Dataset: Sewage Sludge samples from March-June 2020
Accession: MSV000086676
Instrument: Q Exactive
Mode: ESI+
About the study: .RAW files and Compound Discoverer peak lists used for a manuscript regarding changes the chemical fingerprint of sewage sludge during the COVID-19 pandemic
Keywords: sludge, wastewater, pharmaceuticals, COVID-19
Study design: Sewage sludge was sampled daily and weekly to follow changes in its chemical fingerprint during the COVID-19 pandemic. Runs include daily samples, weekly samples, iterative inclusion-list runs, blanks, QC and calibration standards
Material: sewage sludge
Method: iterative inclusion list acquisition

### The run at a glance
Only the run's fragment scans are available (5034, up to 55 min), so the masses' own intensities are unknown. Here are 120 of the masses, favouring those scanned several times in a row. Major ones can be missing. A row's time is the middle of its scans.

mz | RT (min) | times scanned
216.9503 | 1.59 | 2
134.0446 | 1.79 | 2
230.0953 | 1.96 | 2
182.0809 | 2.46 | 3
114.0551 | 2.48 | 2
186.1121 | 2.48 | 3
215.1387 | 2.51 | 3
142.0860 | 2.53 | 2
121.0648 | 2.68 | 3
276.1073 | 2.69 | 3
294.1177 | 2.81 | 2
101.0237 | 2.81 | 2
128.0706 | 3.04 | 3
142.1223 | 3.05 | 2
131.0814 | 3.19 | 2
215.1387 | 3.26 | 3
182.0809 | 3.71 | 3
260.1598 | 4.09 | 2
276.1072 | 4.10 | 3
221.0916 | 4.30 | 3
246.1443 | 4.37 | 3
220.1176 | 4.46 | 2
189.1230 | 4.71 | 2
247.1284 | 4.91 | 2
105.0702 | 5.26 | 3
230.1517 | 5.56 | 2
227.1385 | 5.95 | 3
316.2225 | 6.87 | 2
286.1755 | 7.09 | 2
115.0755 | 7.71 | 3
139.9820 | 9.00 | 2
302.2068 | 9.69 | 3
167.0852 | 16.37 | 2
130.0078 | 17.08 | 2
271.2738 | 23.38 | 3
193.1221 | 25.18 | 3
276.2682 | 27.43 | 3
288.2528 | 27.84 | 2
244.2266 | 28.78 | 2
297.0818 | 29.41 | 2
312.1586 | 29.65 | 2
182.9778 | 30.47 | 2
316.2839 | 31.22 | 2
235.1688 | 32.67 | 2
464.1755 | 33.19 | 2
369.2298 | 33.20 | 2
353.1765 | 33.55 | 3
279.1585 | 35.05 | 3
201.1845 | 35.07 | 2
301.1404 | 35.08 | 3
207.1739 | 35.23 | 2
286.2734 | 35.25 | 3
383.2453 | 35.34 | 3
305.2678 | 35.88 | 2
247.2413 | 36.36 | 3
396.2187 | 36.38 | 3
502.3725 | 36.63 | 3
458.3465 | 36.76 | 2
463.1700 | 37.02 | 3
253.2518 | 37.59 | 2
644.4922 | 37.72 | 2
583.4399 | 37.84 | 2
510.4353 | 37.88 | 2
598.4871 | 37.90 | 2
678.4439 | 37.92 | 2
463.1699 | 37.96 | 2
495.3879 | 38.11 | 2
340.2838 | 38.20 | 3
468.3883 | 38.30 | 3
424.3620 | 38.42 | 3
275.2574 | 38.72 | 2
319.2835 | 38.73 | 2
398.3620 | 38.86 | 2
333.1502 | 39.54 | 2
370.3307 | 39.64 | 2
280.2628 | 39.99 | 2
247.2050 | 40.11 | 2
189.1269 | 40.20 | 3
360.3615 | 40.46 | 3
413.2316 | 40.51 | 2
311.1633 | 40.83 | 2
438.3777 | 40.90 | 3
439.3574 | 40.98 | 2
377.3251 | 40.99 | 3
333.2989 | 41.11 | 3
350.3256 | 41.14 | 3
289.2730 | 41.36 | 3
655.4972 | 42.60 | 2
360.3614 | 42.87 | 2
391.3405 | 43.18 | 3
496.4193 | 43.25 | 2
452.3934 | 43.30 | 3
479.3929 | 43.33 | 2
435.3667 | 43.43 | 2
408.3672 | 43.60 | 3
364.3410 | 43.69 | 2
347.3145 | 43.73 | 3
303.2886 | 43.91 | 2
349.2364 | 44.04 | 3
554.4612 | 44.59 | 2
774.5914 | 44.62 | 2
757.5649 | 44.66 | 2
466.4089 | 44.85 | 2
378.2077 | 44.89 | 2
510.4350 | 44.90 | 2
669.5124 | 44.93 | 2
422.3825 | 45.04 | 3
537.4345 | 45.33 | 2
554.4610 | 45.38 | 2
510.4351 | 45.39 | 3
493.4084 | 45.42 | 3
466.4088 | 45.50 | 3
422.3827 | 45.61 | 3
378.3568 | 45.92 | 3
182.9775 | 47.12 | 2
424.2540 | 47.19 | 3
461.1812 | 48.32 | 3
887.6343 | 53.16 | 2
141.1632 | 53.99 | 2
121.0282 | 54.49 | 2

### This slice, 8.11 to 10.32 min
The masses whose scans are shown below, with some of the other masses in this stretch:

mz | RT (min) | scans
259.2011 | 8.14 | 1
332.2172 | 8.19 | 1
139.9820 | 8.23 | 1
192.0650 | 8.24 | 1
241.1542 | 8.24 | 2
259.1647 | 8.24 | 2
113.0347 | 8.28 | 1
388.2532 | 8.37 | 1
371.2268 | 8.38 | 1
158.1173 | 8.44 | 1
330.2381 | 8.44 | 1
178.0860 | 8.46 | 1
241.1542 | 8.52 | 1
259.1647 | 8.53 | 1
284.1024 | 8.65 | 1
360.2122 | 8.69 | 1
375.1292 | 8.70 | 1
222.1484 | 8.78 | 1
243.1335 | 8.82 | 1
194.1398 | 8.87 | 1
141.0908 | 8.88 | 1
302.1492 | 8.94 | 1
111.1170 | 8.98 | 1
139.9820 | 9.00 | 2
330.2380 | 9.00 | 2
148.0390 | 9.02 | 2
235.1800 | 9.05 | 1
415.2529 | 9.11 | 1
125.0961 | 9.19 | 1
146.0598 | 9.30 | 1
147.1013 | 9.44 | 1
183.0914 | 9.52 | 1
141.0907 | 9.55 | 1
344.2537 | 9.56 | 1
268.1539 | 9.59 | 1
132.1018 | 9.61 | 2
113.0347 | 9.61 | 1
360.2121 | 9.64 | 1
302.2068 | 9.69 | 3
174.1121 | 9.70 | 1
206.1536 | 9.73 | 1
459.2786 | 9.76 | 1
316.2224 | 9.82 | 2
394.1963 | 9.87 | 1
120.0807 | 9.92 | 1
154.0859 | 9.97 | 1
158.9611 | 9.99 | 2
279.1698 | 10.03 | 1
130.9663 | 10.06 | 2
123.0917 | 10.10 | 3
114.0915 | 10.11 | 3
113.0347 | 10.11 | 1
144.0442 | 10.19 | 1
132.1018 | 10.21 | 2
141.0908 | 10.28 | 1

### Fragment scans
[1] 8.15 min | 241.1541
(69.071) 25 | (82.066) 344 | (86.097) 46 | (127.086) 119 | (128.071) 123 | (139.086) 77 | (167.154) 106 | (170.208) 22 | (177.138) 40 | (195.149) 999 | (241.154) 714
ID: Ion C12H21N2O3+, likely [M+H]+ of C12H20N2O3; structure open. Confidence 0.95. Class: Carboxylic acids and derivatives.
Chance of each structure for C12H20N2O3 [M+H]+: 13% CCC(C)C(NC(=O)C1=NCCCC1)C(=O)O (in silico); 5% CC(C)CC(NC(=O)C1=NCCCC1)C(=O)O (in silico); 3% CCC(C)C(NC(=O)C(C)=C1CNC1)C(=O)O; 79% other
Fragment ions: 241.154 = C12H21N2O3+ precursor; 195.149 = C11H19N2O+ (CH2O2 lost); 177.138 = C11H17N2+ (CH2O2 + H2O lost); 167.154 = C10H19N2+ (C2H2O3 lost); 139.086 = C7H11N2O+; 128.071 = C6H10NO2+; 127.086 = C6H11N2O+; 86.097 = C5H12N+; 82.066 = C5H8N+

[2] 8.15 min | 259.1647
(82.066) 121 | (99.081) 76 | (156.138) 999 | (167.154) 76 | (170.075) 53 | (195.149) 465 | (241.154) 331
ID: Composition C12H23N2O4+; not identified further. Another ion of the same compound would help confirm this. Confidence 0.98.
Fragment ions: 167.154 = C10H19N2+ (C2H4O4 lost); 156.138 = C9H18NO+; 99.081 = C6H11O+; 82.066 = C5H8N+

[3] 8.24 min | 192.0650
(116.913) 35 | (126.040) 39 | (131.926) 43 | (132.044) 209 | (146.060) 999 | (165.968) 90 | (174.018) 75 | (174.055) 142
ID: Ion C10H10NO3+, likely [M+H]+ of C10H9NO3; structure open. Confidence 0.99.
Chance of each structure for C10H9NO3 [M+H]+: 26% (2-oxo-2,3-dihydro-1H-indol-3-yl)acetic acid, O=C(O)CC1C(O)=Nc2ccccc21; 4% 5-hydroxyindole-3-acetic acid, O=C(O)Cc1c[nH]c2ccc(O)cc12; 70% other
Fragment ions: 174.055 = C10H8NO2+ (H2O lost); 146.060 = C9H8NO+ (CH2O2 lost); 132.044 = C8H6NO+ (C2H4O2 lost)

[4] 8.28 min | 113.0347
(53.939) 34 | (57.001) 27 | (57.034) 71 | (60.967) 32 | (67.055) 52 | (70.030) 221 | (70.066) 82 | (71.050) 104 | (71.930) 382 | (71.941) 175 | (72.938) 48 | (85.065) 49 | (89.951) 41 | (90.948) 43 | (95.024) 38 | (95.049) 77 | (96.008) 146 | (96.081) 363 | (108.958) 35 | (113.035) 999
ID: Best ion formula, uncertain: C4H5N2O2+.

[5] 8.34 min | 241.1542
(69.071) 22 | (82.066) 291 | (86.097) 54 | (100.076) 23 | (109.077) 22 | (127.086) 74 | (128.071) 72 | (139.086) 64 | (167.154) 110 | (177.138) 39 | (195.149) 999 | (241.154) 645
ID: Ion C12H21N2O3+, likely [M+H]+ of C12H20N2O3; structure open. Confidence 0.95. Class: Carboxylic acids and derivatives.
Chance of each structure for C12H20N2O3 [M+H]+: 13% CCC(C)C(NC(=O)C1=NCCCC1)C(=O)O (in silico); 5% CC(C)CC(NC(=O)C1=NCCCC1)C(=O)O (in silico); 3% CCC(C)C(NC(=O)C(C)=C1CNC1)C(=O)O; 79% other
Fragment ions: 241.154 = C12H21N2O3+ precursor; 195.149 = C11H19N2O+ (CH2O2 lost); 167.154 = C10H19N2+ (C2H2O3 lost); 139.086 = C7H11N2O+; 128.071 = C6H10NO2+; 127.086 = C6H11N2O+; 86.097 = C5H12N+; 82.066 = C5H8N+

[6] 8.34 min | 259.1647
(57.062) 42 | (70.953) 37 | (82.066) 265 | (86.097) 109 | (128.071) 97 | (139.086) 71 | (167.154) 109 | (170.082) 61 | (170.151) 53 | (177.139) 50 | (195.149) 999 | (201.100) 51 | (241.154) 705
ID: Ion C12H23N2O4+, likely [M+H]+ of C12H22N2O4; structure open. Confidence 0.93. Class: Carboxylic acids and derivatives.
Fragment ions: 241.154 = C12H21N2O3+ (H2O lost); 195.149 = C11H19N2O+ (CH2O2 + H2O lost); 177.139 = C11H17N2+; 170.082 = C8H12NO3+ (C4H11NO lost); 167.154 = C10H19N2+ (C2H4O4 lost); 139.086 = C7H11N2O+; 128.071 = C6H10NO2+; 86.097 = C5H12N+; 82.066 = C5H8N+

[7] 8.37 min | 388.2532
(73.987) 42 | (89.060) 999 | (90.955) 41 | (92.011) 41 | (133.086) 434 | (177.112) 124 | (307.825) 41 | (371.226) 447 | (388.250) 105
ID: Octaethylene glycol, OCCOCCOCCOCCOCCOCCOCCOCCO; C16H34O9, [M+NH4]+. No standard was run. Confidence 0.91.
Chance of each structure for C16H34O9 [M+NH4]+: 91% Octaethylene glycol, OCCOCCOCCOCCOCCOCCOCCOCCO; 9% other
Fragment ions: 177.112 = C8H17O4+ (*CCOCCOCCOCCO); 133.086 = C6H13O3+ (*CCOCCOCCO); 89.060 = C4H9O2+ (*CCOCCO)

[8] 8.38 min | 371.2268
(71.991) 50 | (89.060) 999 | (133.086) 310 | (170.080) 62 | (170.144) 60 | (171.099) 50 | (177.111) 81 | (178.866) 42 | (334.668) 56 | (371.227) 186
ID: Appears at about the same time as scan 7, and together they fit one molecule, C16H34O9, as [M+NH4]+ there and [M+H]+ here. Tentatively Octaethylene glycol, OCCOCCOCCOCCOCCOCCOCCOCCO (C16H34O9, [M+H]+). Another ion of the same compound would help confirm this. Confidence 0.54.
Fragment ions: 371.227 = C16H35O9+ precursor; 133.086 = C6H13O3+; 89.060 = C4H9O2+

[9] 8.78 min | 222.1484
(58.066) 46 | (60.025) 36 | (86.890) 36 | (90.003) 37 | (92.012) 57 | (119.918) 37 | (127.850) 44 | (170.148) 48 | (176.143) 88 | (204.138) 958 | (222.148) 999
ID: Composition C13H20NO2+; not identified further. Confidence 0.99.
Fragment ions: 222.148 = C13H20NO2+ precursor; 204.138 = C13H18NO+ (H2O lost); 176.143 = C12H18N+ (CH2O2 lost); 58.066 = C3H8N+

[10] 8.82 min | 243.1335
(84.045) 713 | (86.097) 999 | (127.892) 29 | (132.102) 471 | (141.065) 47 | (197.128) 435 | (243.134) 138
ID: Composition C11H19N2O4+; not identified further. Confidence 1.00.
Fragment ions: 243.134 = C11H19N2O4+ precursor; 197.128 = C10H17N2O2+ (CH2O2 lost); 141.065 = C6H9N2O2+; 132.102 = C6H14NO2+; 86.097 = C5H12N+; 84.045 = C4H6NO+

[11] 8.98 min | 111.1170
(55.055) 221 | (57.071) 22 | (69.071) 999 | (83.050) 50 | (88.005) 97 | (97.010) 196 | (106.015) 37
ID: Composition C8H15+; not identified further. Confidence 0.99.
Fragment ions: 69.071 = C5H9+ (C3H6 lost); 55.055 = C4H7+ (C4H8 lost)

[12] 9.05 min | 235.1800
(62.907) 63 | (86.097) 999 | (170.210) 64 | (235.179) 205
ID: Ion C14H23N2O+, likely [M+H]+ of C14H22N2O; structure open. Confidence 0.99.
Fragment ions: 235.179 = C14H23N2O+ precursor; 86.097 = C5H12N+

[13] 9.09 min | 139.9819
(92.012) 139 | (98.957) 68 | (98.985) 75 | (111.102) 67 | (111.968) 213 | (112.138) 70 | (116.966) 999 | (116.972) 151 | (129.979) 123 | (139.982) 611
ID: Reads as inorganic or metal-containing ion. Confidence 0.65.

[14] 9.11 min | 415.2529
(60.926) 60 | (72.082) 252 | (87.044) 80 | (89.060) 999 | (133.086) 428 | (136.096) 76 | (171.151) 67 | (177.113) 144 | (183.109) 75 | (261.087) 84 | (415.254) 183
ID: [M+H]+ of C18H38O10, probably Nonaethylene glycol, OCCOCCOCCOCCOCCOCCOCCOCCOCCO. Confidence 0.89.
Chance of each structure for C18H38O10 [M+H]+: 89% Nonaethylene glycol, OCCOCCOCCOCCOCCOCCOCCOCCOCCO; 11% other
Fragment ions: 415.254 = C18H39O10+ precursor; 177.113 = C8H17O4+ (*CCOCCOCCOCCO); 133.086 = C6H13O3+ (*CCOCCOCCO); 89.060 = C4H9O2+ (*CCOCCO); 87.044 = C4H7O2+

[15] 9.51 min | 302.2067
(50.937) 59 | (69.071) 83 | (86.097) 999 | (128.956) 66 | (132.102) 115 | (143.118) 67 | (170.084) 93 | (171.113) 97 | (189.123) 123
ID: Ion C14H28N3O4+, likely [M+H]+ of C14H27N3O4; structure open. Confidence 0.96.
Fragment ions: 171.113 = C8H15N2O2+; 143.118 = C7H15N2O+; 132.102 = C6H14NO2+; 86.097 = C5H12N+; 69.071 = C5H9+

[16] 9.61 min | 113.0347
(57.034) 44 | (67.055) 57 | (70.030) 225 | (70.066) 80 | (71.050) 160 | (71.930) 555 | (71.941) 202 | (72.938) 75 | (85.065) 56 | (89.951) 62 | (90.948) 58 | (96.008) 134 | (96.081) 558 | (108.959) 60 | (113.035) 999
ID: Best ion formula, uncertain: C4H5N2O2+.

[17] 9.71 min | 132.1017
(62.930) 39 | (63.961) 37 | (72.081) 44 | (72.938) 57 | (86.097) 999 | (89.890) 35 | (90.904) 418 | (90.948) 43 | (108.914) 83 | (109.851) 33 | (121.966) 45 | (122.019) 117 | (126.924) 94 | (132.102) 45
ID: Ion C6H14NO2+, likely [M+H]+ of C6H13NO2; structure open. Confidence 0.99.
Chance of each structure for C6H13NO2 [M+H]+: 28% Leucine, CC(C)CC(N)C(=O)O; 10% Isoleucine, CCC(C)C(N)C(=O)O; 62% other
Fragment ions: 132.102 = C6H14NO2+ precursor; 86.097 = C5H12N+ (CH2O2 lost); 72.081 = C4H10N+ (C2H4O2 lost)

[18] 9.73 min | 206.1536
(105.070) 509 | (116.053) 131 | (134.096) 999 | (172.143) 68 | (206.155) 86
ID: Ion C13H20NO+, likely [M+H]+ of C13H19NO; structure open. Confidence 0.98. Class: Benzene and substituted derivatives.
Chance of each structure for C13H19NO [M+H]+: 11% 1-(2-phenylethylamino)pentan-3-one, CCC(=O)CCNCCc1ccccc1; 89% other
Fragment ions: 206.155 = C13H20NO+ precursor; 134.096 = C9H12N+ (C4H8O lost); 105.070 = C8H9+

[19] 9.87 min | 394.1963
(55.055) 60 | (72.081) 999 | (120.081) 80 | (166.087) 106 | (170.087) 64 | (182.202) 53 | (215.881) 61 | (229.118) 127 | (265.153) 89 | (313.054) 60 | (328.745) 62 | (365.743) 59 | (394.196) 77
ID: Ion C19H28N3O6+, likely [M+H]+ of C19H27N3O6; structure open. Confidence 0.96.
Chance of each structure for C19H27N3O6 [M+H]+: 10% Glu-Val-Phe, CC(C)C(NC(=O)C(N)CCC(=O)O)C(=O)NC(Cc1ccccc1)C(=O)O; 10% CC(C)C(NC(=O)CCC(N)C(=O)O)C(=O)NC(Cc1ccccc1)C(=O)O (in silico); 4% Val-Phe-Glu, CC(C)C(N)C(=O)NC(Cc1ccccc1)C(=O)NC(CCC(=O)O)C(=O)O; 4% Val-Glu-Phe, CC(C)C(N)C(=O)NC(CCC(=O)O)C(=O)NC(Cc1ccccc1)C(=O)O; 72% other
Fragment ions: 394.196 = C19H28N3O6+ precursor; 166.087 = C9H12NO2+; 120.081 = C8H10N+; 72.081 = C4H10N+; 55.055 = C4H7+

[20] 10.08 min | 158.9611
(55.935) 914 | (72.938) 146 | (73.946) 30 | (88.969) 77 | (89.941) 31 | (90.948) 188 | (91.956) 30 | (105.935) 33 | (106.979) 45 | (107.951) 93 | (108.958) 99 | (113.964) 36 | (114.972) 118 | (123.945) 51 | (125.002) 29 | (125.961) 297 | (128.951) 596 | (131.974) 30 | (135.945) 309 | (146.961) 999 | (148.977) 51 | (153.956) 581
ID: Reads as inorganic or metal-containing ion. Confidence 0.80.

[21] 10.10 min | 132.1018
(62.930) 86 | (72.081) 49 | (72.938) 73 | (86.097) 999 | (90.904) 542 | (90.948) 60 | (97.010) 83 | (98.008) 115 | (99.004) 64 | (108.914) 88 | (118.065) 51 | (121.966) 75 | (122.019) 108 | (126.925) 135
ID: Tentatively Leucine, CC(C)CC(N)C(=O)O or a related isomer (C6H13NO2, [M+H]+). Confidence 0.56.
Fragment ions: 86.097 = C5H12N+ (CH2O2 lost); 72.081 = C4H10N+ (C2H4O2 lost)

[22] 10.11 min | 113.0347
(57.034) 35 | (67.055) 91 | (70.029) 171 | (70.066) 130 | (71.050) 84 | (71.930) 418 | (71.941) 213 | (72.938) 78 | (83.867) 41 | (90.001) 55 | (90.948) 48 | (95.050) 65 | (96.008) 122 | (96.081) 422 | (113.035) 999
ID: Best ion formula, uncertain: C4H5N2O2+.

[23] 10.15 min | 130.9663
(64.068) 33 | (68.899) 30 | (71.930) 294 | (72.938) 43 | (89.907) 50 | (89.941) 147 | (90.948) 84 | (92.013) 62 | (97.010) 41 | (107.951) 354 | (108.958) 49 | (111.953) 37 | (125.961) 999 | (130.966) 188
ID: Reads as inorganic or metal-containing ion. Confidence 0.80.

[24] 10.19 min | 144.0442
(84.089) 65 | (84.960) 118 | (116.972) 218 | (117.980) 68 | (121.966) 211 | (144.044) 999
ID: Reads as inorganic or metal-containing ion. Confidence 0.80.

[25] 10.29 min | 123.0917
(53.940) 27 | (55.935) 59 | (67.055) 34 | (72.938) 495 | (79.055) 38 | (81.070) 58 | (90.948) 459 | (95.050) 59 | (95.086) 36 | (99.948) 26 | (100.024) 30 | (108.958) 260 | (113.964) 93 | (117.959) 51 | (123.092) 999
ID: Best ion formula, uncertain: C7H11N2+. This spectrum alone may not be enough to confirm it. Much of the strong signal is not assigned to this ion.

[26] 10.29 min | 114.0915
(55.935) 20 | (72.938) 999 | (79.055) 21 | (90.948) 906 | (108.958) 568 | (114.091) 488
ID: Best ion formula, uncertain: C6H12NO+. Much of the strong signal is not assigned to this ion.

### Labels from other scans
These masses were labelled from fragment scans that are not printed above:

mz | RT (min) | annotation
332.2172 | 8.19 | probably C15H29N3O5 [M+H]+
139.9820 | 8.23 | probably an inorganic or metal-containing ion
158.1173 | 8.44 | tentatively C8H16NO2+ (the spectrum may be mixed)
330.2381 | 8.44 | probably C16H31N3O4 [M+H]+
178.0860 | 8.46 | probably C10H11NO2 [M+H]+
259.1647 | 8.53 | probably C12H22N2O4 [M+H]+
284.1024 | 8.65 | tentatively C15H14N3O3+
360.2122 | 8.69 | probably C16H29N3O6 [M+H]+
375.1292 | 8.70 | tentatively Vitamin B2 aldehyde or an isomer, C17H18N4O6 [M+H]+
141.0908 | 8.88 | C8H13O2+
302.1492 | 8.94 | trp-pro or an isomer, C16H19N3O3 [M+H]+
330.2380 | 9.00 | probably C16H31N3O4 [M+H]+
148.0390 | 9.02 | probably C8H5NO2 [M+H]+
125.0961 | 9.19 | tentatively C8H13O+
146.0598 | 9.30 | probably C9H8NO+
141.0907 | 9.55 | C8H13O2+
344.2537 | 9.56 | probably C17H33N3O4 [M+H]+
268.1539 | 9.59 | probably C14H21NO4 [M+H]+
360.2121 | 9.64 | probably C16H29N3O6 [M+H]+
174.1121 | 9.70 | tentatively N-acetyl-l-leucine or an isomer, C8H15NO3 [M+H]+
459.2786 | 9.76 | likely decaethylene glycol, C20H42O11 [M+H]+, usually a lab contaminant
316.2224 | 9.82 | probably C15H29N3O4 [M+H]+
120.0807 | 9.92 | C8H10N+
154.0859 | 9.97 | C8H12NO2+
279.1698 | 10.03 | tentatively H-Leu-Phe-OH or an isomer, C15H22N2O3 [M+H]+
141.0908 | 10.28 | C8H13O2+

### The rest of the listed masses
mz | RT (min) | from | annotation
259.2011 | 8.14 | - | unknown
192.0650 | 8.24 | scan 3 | probably C10H9NO3 [M+H]+
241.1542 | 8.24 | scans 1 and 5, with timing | probably [M+H-H2O]+ of the molecule that gives 259.1647 (C12H22N2O4)
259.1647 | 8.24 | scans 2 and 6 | probably C12H22N2O4 [M+H]+
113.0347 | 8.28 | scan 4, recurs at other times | tentatively C4H5N2O2+ (perhaps background, or a peak's tail)
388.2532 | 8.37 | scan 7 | Octaethylene glycol, C16H34O9 [M+NH4]+, usually a lab contaminant
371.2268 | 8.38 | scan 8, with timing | probably [M+H]+ of the molecule that gives 388.2532 (Octaethylene glycol), usually a lab contaminant
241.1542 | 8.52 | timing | probably [M+H-H2O]+ of the molecule that gives 259.1647 (C12H22N2O4)
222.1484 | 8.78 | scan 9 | C13H20NO2+
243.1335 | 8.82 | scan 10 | C11H19N2O4+
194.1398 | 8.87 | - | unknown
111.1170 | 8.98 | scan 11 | C8H15+
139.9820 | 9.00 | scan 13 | probably an inorganic or metal-containing ion
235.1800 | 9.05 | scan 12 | probably C14H22N2O [M+H]+
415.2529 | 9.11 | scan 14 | likely Nonaethylene glycol, C18H38O10 [M+H]+, usually a lab contaminant
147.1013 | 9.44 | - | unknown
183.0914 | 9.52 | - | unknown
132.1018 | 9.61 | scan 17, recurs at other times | probably C6H13NO2 [M+H]+ (perhaps background, or a peak's tail)
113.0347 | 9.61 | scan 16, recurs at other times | tentatively C4H5N2O2+ (perhaps background, or a peak's tail)
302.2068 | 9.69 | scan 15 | probably C14H27N3O4 [M+H]+
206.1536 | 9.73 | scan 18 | probably C13H19NO [M+H]+
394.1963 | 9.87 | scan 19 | probably C19H27N3O6 [M+H]+
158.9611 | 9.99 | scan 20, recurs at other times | probably an inorganic or metal-containing ion (perhaps background, or a peak's tail)
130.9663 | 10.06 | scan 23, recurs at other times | probably an inorganic or metal-containing ion (perhaps background, or a peak's tail)
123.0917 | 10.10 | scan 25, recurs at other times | tentatively C7H11N2+ (the spectrum may be mixed) (perhaps background, or a peak's tail)
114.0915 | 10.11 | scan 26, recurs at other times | tentatively C6H12NO+ (the spectrum may be mixed) (perhaps background, or a peak's tail)
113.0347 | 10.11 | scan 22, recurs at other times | tentatively C4H5N2O2+ (perhaps background, or a peak's tail)
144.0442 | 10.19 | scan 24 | probably an inorganic or metal-containing ion
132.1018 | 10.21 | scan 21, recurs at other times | tentatively Leucine or an isomer, C6H13NO2 [M+H]+ (perhaps background, or a peak's tail)

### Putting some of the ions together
- At 8.24 min, 2 masses probably come from one molecule, C12H22N2O4: 259.1647 [M+H]+ and 241.1542 [M+H-H2O]+.
- At 8.37 min, 2 masses probably come from one molecule, Octaethylene glycol (C16H34O9), usually a lab contaminant: 388.2532 [M+NH4]+ and 371.2268 [M+H]+.
- At 8.53 min, 2 masses probably come from one molecule, C12H22N2O4: 259.1647 [M+H]+ and 241.1542 [M+H-H2O]+.